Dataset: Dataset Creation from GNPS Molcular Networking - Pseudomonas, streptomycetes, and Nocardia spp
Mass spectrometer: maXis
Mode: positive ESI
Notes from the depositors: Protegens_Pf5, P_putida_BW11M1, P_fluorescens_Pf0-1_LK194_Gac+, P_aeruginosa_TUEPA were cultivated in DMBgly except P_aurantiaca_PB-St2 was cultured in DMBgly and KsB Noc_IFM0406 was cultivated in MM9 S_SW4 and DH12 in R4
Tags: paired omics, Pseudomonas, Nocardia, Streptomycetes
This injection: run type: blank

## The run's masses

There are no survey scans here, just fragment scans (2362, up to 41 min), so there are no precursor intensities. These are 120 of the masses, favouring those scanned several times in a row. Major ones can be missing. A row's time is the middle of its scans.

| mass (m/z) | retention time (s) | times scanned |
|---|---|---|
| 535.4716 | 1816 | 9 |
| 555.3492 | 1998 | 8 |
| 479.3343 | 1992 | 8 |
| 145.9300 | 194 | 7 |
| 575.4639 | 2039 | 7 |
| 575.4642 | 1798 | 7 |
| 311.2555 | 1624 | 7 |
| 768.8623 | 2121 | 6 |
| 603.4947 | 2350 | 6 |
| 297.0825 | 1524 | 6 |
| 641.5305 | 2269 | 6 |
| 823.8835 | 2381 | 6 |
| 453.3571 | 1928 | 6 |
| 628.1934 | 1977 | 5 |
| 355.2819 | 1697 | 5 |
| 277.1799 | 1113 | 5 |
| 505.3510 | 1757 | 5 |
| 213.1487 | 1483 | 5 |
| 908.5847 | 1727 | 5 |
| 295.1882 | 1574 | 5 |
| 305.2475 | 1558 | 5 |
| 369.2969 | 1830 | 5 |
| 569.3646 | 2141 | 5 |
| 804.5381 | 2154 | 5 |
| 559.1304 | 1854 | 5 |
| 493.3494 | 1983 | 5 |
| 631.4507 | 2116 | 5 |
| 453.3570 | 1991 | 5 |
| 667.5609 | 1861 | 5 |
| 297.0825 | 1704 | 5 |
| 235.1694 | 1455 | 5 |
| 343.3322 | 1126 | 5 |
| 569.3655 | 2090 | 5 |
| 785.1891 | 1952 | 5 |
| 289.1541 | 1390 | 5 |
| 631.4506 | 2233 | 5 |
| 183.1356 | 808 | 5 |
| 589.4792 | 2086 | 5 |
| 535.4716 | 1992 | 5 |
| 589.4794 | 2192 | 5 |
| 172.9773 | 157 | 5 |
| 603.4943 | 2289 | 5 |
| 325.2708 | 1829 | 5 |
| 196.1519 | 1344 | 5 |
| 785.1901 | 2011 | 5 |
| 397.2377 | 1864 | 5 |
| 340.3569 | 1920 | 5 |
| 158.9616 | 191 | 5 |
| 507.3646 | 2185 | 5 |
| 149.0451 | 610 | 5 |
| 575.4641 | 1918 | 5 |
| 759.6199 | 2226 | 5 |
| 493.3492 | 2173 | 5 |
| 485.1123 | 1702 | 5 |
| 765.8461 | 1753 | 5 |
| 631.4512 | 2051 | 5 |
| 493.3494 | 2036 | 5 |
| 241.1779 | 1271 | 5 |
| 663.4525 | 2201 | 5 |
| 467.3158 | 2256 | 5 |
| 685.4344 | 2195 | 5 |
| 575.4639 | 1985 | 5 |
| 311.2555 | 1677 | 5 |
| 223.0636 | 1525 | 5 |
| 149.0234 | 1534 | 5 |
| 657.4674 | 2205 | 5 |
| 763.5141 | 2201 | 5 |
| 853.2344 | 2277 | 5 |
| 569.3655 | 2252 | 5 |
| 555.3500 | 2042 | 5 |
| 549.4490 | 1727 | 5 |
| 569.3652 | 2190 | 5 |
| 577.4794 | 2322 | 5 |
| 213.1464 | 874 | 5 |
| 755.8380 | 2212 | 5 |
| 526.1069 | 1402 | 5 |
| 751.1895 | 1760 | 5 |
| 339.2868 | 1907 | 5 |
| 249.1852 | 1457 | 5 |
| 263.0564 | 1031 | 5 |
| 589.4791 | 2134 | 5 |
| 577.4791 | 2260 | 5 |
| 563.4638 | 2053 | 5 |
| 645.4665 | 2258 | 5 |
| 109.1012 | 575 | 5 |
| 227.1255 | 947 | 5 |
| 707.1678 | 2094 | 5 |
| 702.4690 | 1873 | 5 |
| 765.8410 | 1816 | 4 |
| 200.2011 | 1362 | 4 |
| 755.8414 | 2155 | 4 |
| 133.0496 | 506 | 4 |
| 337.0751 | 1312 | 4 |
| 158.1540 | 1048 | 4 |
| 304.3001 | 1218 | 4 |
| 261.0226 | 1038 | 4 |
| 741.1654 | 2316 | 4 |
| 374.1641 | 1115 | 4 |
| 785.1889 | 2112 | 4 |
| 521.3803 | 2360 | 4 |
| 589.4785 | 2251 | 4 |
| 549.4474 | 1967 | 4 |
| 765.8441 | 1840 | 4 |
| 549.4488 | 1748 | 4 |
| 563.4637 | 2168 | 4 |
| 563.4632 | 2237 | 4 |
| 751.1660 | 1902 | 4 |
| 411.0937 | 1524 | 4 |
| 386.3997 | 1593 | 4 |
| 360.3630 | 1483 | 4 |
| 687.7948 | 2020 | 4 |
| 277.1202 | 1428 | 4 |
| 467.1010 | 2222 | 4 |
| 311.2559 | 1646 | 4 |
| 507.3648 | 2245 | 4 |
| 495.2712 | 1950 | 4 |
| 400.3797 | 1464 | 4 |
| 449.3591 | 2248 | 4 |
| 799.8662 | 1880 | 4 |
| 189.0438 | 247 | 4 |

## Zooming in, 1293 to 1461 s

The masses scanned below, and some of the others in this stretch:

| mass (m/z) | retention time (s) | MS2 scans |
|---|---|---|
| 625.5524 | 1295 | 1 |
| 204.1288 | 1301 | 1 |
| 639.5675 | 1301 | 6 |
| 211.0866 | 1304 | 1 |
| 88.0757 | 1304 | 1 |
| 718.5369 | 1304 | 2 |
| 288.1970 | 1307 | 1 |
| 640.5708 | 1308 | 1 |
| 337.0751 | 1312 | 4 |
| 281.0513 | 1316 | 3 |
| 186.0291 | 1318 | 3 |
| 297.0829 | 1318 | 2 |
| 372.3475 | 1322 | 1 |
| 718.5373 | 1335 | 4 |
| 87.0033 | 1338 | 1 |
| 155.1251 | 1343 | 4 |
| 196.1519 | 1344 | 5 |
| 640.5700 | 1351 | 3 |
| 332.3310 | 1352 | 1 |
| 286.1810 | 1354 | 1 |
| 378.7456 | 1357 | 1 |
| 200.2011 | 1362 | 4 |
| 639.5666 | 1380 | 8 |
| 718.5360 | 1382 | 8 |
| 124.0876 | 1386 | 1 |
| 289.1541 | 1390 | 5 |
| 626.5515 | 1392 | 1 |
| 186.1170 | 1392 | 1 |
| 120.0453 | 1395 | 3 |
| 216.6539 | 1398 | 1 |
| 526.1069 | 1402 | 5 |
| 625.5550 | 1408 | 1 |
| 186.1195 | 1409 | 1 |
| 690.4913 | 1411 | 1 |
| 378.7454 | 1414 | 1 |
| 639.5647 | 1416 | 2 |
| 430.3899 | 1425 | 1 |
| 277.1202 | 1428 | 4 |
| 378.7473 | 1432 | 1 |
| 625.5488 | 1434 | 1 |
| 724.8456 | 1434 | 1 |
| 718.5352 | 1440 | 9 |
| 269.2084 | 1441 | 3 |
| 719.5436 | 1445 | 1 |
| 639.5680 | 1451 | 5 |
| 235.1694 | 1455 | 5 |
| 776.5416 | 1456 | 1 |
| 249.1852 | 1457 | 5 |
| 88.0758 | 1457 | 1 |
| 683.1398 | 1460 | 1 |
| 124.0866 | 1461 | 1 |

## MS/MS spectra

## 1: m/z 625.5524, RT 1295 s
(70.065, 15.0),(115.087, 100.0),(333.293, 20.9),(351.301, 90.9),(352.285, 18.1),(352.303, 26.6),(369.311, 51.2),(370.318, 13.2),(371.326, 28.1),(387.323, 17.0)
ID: Likely formula C37H72N2O5 ([M+H]+, ion C37H73N2O5+). Likely class: Carboxylic acids and derivatives.
Candidates for C37H72N2O5 [M+H]+, with the chance of each: CCCCCCCCCCCCCCCC(=O)OC(CCCCCCCCCCCCC)CC(=O)NC(CCCN)C(=O)O 0.50 | CCCCCCCCCCCCCCCC(=O)OC(CCCCCCCC)CCCCCCC(=O)NC(CCCN)C(=O)O 0.15 | none of these 0.35

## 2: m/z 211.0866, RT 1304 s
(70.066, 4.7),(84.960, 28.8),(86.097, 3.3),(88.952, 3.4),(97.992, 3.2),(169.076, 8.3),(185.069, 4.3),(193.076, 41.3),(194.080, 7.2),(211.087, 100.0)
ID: Precursor loses H2O to 193.076, C2H2O to 169.076. [M+H]+ of C13H10N2O; a weak lead is 1-acetyl beta carboline, CC(=O)c1nccc2c1[nH]c1ccccc12 or something close to it. This scan alone may not settle the call.
Candidates for C13H10N2O [M+H]+, with the chance of each: 1-acetyl beta carboline, CC(=O)c1nccc2c1[nH]c1ccccc12 0.39 | none of these 0.61

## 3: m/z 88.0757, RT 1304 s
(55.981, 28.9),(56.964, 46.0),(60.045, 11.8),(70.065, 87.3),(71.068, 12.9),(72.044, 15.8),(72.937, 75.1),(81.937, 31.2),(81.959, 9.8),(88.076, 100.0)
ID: Precursor loses H2O to 70.065, C2H4 to 60.045. Likely formula C4H9NO ([M+H]+, ion C4H10NO+).

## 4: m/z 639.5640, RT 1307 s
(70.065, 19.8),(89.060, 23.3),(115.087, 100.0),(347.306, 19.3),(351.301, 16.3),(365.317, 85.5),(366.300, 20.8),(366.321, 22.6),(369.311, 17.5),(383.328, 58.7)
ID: [M+H]+ of C38H74N2O5; a weak lead is CCCCCCCCCCCCCC(=O)OC(CCCCCCCCCC)CCCCCCCC(=O)NC(CCCN)C(=O)O or something close to it. Likely class: Carboxylic acids and derivatives.

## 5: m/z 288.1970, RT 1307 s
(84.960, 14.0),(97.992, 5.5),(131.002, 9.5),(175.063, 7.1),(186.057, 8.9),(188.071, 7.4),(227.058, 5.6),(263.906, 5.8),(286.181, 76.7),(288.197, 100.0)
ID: Composition C18H26NO2+; not identified further. This scan alone may not settle the call.

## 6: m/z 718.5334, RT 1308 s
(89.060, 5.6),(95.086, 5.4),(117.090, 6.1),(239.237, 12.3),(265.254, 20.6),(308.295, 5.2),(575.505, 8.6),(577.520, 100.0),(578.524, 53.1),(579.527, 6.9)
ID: Likely formula C39H76NO8P ([M+H]+, ion C39H77NO8P+). Likely class: Glycerophospholipids.

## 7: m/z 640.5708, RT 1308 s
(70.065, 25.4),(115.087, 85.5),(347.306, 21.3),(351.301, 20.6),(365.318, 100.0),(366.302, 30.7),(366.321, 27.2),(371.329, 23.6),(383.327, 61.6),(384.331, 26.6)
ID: [M+H]+ of C38H74N2O5; a weak lead is CCCCCCCCCCCCCC(=O)OC(CCCCCCCCCC)CCCCCCCC(=O)NC(CCCN)C(=O)O or something close to it. Likely class: Carboxylic acids and derivatives. What was isolated is the M+1 isotope of that ion.

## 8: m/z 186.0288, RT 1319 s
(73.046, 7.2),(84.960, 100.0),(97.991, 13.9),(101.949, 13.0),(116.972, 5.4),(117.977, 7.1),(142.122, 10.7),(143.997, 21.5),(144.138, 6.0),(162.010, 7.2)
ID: Probably not a sample metabolite as such: calcium adduct ion, CaC5H10N2O3+.

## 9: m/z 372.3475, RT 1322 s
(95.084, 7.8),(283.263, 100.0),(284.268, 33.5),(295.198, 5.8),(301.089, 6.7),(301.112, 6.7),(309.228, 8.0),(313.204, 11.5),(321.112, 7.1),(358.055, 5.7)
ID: Best ion formula, uncertain: C22H46NO3+.

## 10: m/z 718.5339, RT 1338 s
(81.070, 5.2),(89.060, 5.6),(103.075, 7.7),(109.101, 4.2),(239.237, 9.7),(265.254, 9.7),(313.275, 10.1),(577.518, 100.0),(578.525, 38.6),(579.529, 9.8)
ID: Likely formula C39H76NO8P ([M+H]+, ion C39H77NO8P+). Likely class: Glycerophospholipids.

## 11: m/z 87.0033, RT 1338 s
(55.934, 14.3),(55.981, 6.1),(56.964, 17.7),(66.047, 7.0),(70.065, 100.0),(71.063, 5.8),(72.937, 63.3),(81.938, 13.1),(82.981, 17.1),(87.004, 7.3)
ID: Reads as inorganic or metal-containing ion.

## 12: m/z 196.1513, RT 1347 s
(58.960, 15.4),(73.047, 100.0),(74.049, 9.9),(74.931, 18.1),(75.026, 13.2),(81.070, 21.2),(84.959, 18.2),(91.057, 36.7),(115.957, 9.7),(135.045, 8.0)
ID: Reads as metal adduct ion. This scan alone may not settle the call.

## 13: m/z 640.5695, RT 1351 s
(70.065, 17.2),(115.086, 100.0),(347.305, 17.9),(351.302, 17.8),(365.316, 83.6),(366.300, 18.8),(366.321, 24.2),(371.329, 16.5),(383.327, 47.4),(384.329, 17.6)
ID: [M+H]+ of C38H74N2O5; a weak lead is CCCCCCCCCCCCCC(=O)OC(CCCCCCCCCC)CCCCCCCC(=O)NC(CCCN)C(=O)O or something close to it. Likely class: Carboxylic acids and derivatives. What was isolated is the M+1 isotope of that ion.

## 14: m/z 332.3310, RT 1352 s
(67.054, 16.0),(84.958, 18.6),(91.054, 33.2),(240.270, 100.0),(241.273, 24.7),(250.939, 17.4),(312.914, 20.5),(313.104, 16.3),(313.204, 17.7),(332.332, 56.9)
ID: [M]+ of C23H42N; a weak lead is Benzyl-dimethyl-tetradecylammonium, CCCCCCCCCCCCCC[N+](C)(C)Cc1ccccc1 or something close to it.

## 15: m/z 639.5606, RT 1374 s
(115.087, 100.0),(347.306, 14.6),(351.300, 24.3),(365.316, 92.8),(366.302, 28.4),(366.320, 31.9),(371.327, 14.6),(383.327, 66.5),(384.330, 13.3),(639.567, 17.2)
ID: Likely formula C38H74N2O5 ([M+H]+, ion C38H75N2O5+). Likely class: Carboxylic acids and derivatives.
Candidates for C38H74N2O5 [M+H]+, with the chance of each: CCCCCCCCCCCCCCCC(=O)OC(CCCCCCCCCCCCCC)CC(=O)NC(CCCN)C(=O)O 0.18 | CC(C)CCCCCCCCCCCCC(=O)OC(CCCCCCCCCCCC(C)C)CC(=O)NC(CCCN)C(=O)O (in silico) 0.03 | none of these 0.79

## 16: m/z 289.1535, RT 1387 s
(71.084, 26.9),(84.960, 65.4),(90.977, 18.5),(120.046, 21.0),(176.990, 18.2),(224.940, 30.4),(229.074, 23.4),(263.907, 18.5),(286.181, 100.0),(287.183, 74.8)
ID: Best ion formula, uncertain: C16H21N2O3+. This scan alone may not settle the call.

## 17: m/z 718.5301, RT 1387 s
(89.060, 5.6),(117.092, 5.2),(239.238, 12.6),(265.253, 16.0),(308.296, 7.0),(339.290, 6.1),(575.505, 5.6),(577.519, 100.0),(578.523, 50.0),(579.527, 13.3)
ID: Likely formula C39H76NO8P ([M+H]+, ion C39H77NO8P+). Likely class: Glycerophospholipids.

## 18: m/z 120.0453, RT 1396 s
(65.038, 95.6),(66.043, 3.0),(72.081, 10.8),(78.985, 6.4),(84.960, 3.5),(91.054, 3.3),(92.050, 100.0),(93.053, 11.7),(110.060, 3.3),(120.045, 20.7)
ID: Precursor loses CO to 92.050. Tentatively 2-Aminobenzoic acid, Nc1ccccc1C(=O)O (C7H7NO2, [M+H-H2O]+). This scan alone may not settle the call.
Candidates for C7H7NO2 [M+H-H2O]+, with the chance of each: 2-Aminobenzoic acid, Nc1ccccc1C(=O)O 0.56 | none of these 0.44

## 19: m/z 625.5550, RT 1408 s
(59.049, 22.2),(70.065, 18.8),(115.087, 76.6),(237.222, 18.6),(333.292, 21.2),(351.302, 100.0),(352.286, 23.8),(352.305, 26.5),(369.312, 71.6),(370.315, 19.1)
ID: [M+H]+ of C37H72N2O5; a weak lead is 5-amino-2-(9-undecanoyloxyhenicosanoylamino)pentanoic acid, CCCCCCCCCCCCC(CCCCCCCC(=O)NC(CCCN)C(=O)O)OC(=O)CCCCCCCCCC or something close to it. Likely class: Carboxylic acids and derivatives.

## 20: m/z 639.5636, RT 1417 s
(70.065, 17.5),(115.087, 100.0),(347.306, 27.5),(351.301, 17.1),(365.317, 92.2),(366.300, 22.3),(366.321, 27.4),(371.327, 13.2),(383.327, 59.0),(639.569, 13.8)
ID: [M+H]+ of C38H74N2O5; a weak lead is CCCCCCCCCCCCCC(=O)OC(CCCCCCCCCC)CCCCCCCC(=O)NC(CCCN)C(=O)O or something close to it. Likely class: Carboxylic acids and derivatives.

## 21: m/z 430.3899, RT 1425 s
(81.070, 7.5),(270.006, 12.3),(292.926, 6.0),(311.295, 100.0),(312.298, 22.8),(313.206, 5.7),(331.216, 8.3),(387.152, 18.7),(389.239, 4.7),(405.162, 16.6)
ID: Best ion formula, uncertain: C25H52NO4+.

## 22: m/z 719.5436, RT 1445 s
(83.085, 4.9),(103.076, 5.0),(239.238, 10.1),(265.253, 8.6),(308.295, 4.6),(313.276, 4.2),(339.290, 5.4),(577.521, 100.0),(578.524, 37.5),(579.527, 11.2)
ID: Probably PE 34:1, C39H76NO8P, as [M+H]+. What was isolated is the M+1 isotope of that ion.

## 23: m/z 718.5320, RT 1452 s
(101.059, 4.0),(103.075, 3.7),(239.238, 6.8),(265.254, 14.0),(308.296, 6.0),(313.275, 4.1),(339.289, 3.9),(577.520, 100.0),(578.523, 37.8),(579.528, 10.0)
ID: Likely formula C39H76NO8P ([M+H]+, ion C39H77NO8P+). Likely class: Glycerophospholipids.

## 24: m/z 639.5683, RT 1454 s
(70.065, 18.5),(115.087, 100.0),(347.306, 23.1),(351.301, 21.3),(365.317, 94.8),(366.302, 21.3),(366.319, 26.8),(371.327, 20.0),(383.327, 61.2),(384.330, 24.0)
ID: Likely formula C38H74N2O5 ([M+H]+, ion C38H75N2O5+). Likely class: Carboxylic acids and derivatives.
Candidates for C38H74N2O5 [M+H]+, with the chance of each: CCCCCCCCCCCCCCCC(=O)OC(CCCCCCCCCCCCCC)CC(=O)NC(CCCN)C(=O)O 0.18 | CC(C)CCCCCCCCCCCCC(=O)OC(CCCCCCCCCCCC(C)C)CC(=O)NC(CCCN)C(=O)O (in silico) 0.03 | none of these 0.79

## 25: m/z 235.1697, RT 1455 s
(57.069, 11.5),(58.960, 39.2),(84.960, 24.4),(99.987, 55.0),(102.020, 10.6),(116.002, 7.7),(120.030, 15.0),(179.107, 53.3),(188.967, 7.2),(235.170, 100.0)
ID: Precursor loses C4H8 to 179.107. Best ion formula, uncertain: C15H23O2+. This scan alone may not settle the call.

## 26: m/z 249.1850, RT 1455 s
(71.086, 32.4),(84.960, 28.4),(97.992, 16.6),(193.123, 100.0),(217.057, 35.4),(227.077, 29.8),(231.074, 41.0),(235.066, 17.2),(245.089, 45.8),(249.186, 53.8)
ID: Precursor loses C4H8 to 193.123. Best ion formula, uncertain: C16H25O2+. This scan alone may not settle the call. Much of the strong signal is not assigned to this ion.

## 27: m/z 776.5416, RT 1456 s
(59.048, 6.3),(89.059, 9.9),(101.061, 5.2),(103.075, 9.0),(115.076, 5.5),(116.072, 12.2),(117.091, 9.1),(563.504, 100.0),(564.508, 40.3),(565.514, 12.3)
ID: A weak lead: PS 35:1, C41H78NO10P, [M+H]+.

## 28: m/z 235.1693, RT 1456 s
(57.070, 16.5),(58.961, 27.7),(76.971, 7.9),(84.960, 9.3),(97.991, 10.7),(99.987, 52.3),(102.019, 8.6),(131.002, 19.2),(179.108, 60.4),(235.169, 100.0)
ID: Precursor loses C4H8 to 179.108. Best ion formula, uncertain: C15H23O2+.

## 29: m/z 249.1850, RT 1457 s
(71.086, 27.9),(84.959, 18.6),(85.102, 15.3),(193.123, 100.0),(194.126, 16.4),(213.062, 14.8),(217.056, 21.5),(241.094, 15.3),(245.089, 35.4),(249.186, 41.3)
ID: Precursor loses C4H8 to 193.123. Best ion formula, uncertain: C16H25O2+. This scan alone may not settle the call.

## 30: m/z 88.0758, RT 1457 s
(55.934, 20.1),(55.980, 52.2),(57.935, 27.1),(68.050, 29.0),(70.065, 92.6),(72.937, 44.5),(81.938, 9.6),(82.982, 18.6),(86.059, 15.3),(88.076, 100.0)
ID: Precursor loses H2O to 70.065. Likely formula C4H9NO ([M+H]+, ion C4H10NO+).

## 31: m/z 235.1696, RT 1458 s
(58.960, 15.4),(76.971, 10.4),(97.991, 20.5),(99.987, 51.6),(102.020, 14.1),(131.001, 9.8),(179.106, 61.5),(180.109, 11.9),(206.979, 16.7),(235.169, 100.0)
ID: Precursor loses C4H8 to 179.106. Best ion formula, uncertain: C15H23O2+.

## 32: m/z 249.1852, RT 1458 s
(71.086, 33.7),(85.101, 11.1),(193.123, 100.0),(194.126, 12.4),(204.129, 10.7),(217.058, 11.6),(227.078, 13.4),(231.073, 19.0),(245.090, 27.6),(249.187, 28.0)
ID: Precursor loses C4H8 to 193.123. Best ion formula, uncertain: C16H25O2+. This scan alone may not settle the call.

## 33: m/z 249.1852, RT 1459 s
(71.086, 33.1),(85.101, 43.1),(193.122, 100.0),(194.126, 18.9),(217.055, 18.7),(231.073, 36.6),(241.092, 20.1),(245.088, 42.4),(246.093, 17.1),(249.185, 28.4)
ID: Precursor loses C4H8 to 193.122. Best ion formula, uncertain: C16H25O2+.

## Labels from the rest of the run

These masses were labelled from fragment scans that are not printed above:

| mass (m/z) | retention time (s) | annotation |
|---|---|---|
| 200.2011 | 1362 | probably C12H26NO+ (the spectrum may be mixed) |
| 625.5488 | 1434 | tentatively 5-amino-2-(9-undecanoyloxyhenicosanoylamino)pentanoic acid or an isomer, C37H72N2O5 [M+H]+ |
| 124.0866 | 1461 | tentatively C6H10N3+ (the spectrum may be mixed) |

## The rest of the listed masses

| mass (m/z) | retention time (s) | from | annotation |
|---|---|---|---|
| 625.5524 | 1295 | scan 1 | probably C37H72N2O5 [M+H]+ |
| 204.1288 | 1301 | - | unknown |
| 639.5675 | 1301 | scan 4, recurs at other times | tentatively CCCCCCCCCCCCCC(=O)OC(CCCCCCCCCC)CCCCCCCC(=O)NC(CCCN)C(=O)O or an isomer, C38H74N2O5 [M+H]+ (perhaps background, or a peak's tail) |
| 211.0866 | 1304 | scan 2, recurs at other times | tentatively 1-acetyl beta carboline or an isomer, C13H10N2O [M+H]+ (perhaps background, or a peak's tail) |
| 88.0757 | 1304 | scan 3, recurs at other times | probably C4H9NO [M+H]+ (perhaps background, or a peak's tail) |
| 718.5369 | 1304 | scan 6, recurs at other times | probably C39H76NO8P [M+H]+ (perhaps background, or a peak's tail) |
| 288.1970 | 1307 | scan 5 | probably C18H26NO2+ |
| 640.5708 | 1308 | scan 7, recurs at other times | perhaps an isotope peak of C38H75N2O5+ (perhaps background, or a peak's tail) |
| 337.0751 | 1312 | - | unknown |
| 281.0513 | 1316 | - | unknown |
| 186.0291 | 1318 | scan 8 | probably a calcium adduct ion |
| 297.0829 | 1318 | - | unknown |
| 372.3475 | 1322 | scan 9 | tentatively C22H46NO3+ |
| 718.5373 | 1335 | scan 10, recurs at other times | probably C39H76NO8P [M+H]+ (perhaps background, or a peak's tail) |
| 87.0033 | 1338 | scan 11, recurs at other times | probably an inorganic or metal-containing ion (perhaps background, or a peak's tail) |
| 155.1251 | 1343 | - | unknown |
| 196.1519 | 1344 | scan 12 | probably a metal adduct ion |
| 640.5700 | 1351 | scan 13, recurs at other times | perhaps an isotope peak of C38H75N2O5+ (perhaps background, or a peak's tail) |
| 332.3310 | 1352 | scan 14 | tentatively Benzyl-dimethyl-tetradecylammonium or an isomer, C23H42N [M]+, usually a lab contaminant |
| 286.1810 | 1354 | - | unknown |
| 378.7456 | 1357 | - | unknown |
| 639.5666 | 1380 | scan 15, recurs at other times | probably C38H74N2O5 [M+H]+ (perhaps background, or a peak's tail) |
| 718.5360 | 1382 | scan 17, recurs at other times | probably C39H76NO8P [M+H]+ (perhaps background, or a peak's tail) |
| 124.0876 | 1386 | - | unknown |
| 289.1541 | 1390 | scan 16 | tentatively C16H21N2O3+ |
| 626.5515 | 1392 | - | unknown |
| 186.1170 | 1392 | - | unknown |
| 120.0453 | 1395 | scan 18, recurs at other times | tentatively 2-Aminobenzoic acid, C7H7NO2 [M+H-H2O]+ (perhaps background, or a peak's tail) |
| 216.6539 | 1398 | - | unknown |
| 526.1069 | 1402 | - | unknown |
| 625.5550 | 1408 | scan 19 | tentatively 5-amino-2-(9-undecanoyloxyhenicosanoylamino)pentanoic acid or an isomer, C37H72N2O5 [M+H]+ |
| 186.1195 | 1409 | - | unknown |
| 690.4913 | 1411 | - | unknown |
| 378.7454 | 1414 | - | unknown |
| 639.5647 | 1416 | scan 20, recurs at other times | tentatively CCCCCCCCCCCCCC(=O)OC(CCCCCCCCCC)CCCCCCCC(=O)NC(CCCN)C(=O)O or an isomer, C38H74N2O5 [M+H]+ (perhaps background, or a peak's tail) |
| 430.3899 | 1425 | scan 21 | tentatively C25H52NO4+ |
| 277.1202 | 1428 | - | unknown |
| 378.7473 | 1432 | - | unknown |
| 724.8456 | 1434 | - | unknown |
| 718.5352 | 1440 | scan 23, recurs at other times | probably C39H76NO8P [M+H]+ (perhaps background, or a peak's tail) |
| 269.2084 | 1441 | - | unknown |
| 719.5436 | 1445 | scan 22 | perhaps an isotope peak of C39H77NO8P+ |
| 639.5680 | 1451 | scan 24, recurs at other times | probably C38H74N2O5 [M+H]+ (perhaps background, or a peak's tail) |
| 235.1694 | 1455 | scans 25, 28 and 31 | tentatively C15H23O2+ |
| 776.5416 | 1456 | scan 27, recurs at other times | tentatively PS 35:1, C41H78NO10P [M+H]+ (perhaps background, or a peak's tail) |
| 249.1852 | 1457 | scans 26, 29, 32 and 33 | tentatively C16H25O2+ (the spectrum may be mixed) |
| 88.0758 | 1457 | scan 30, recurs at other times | probably C4H9NO [M+H]+ (perhaps background, or a peak's tail) |
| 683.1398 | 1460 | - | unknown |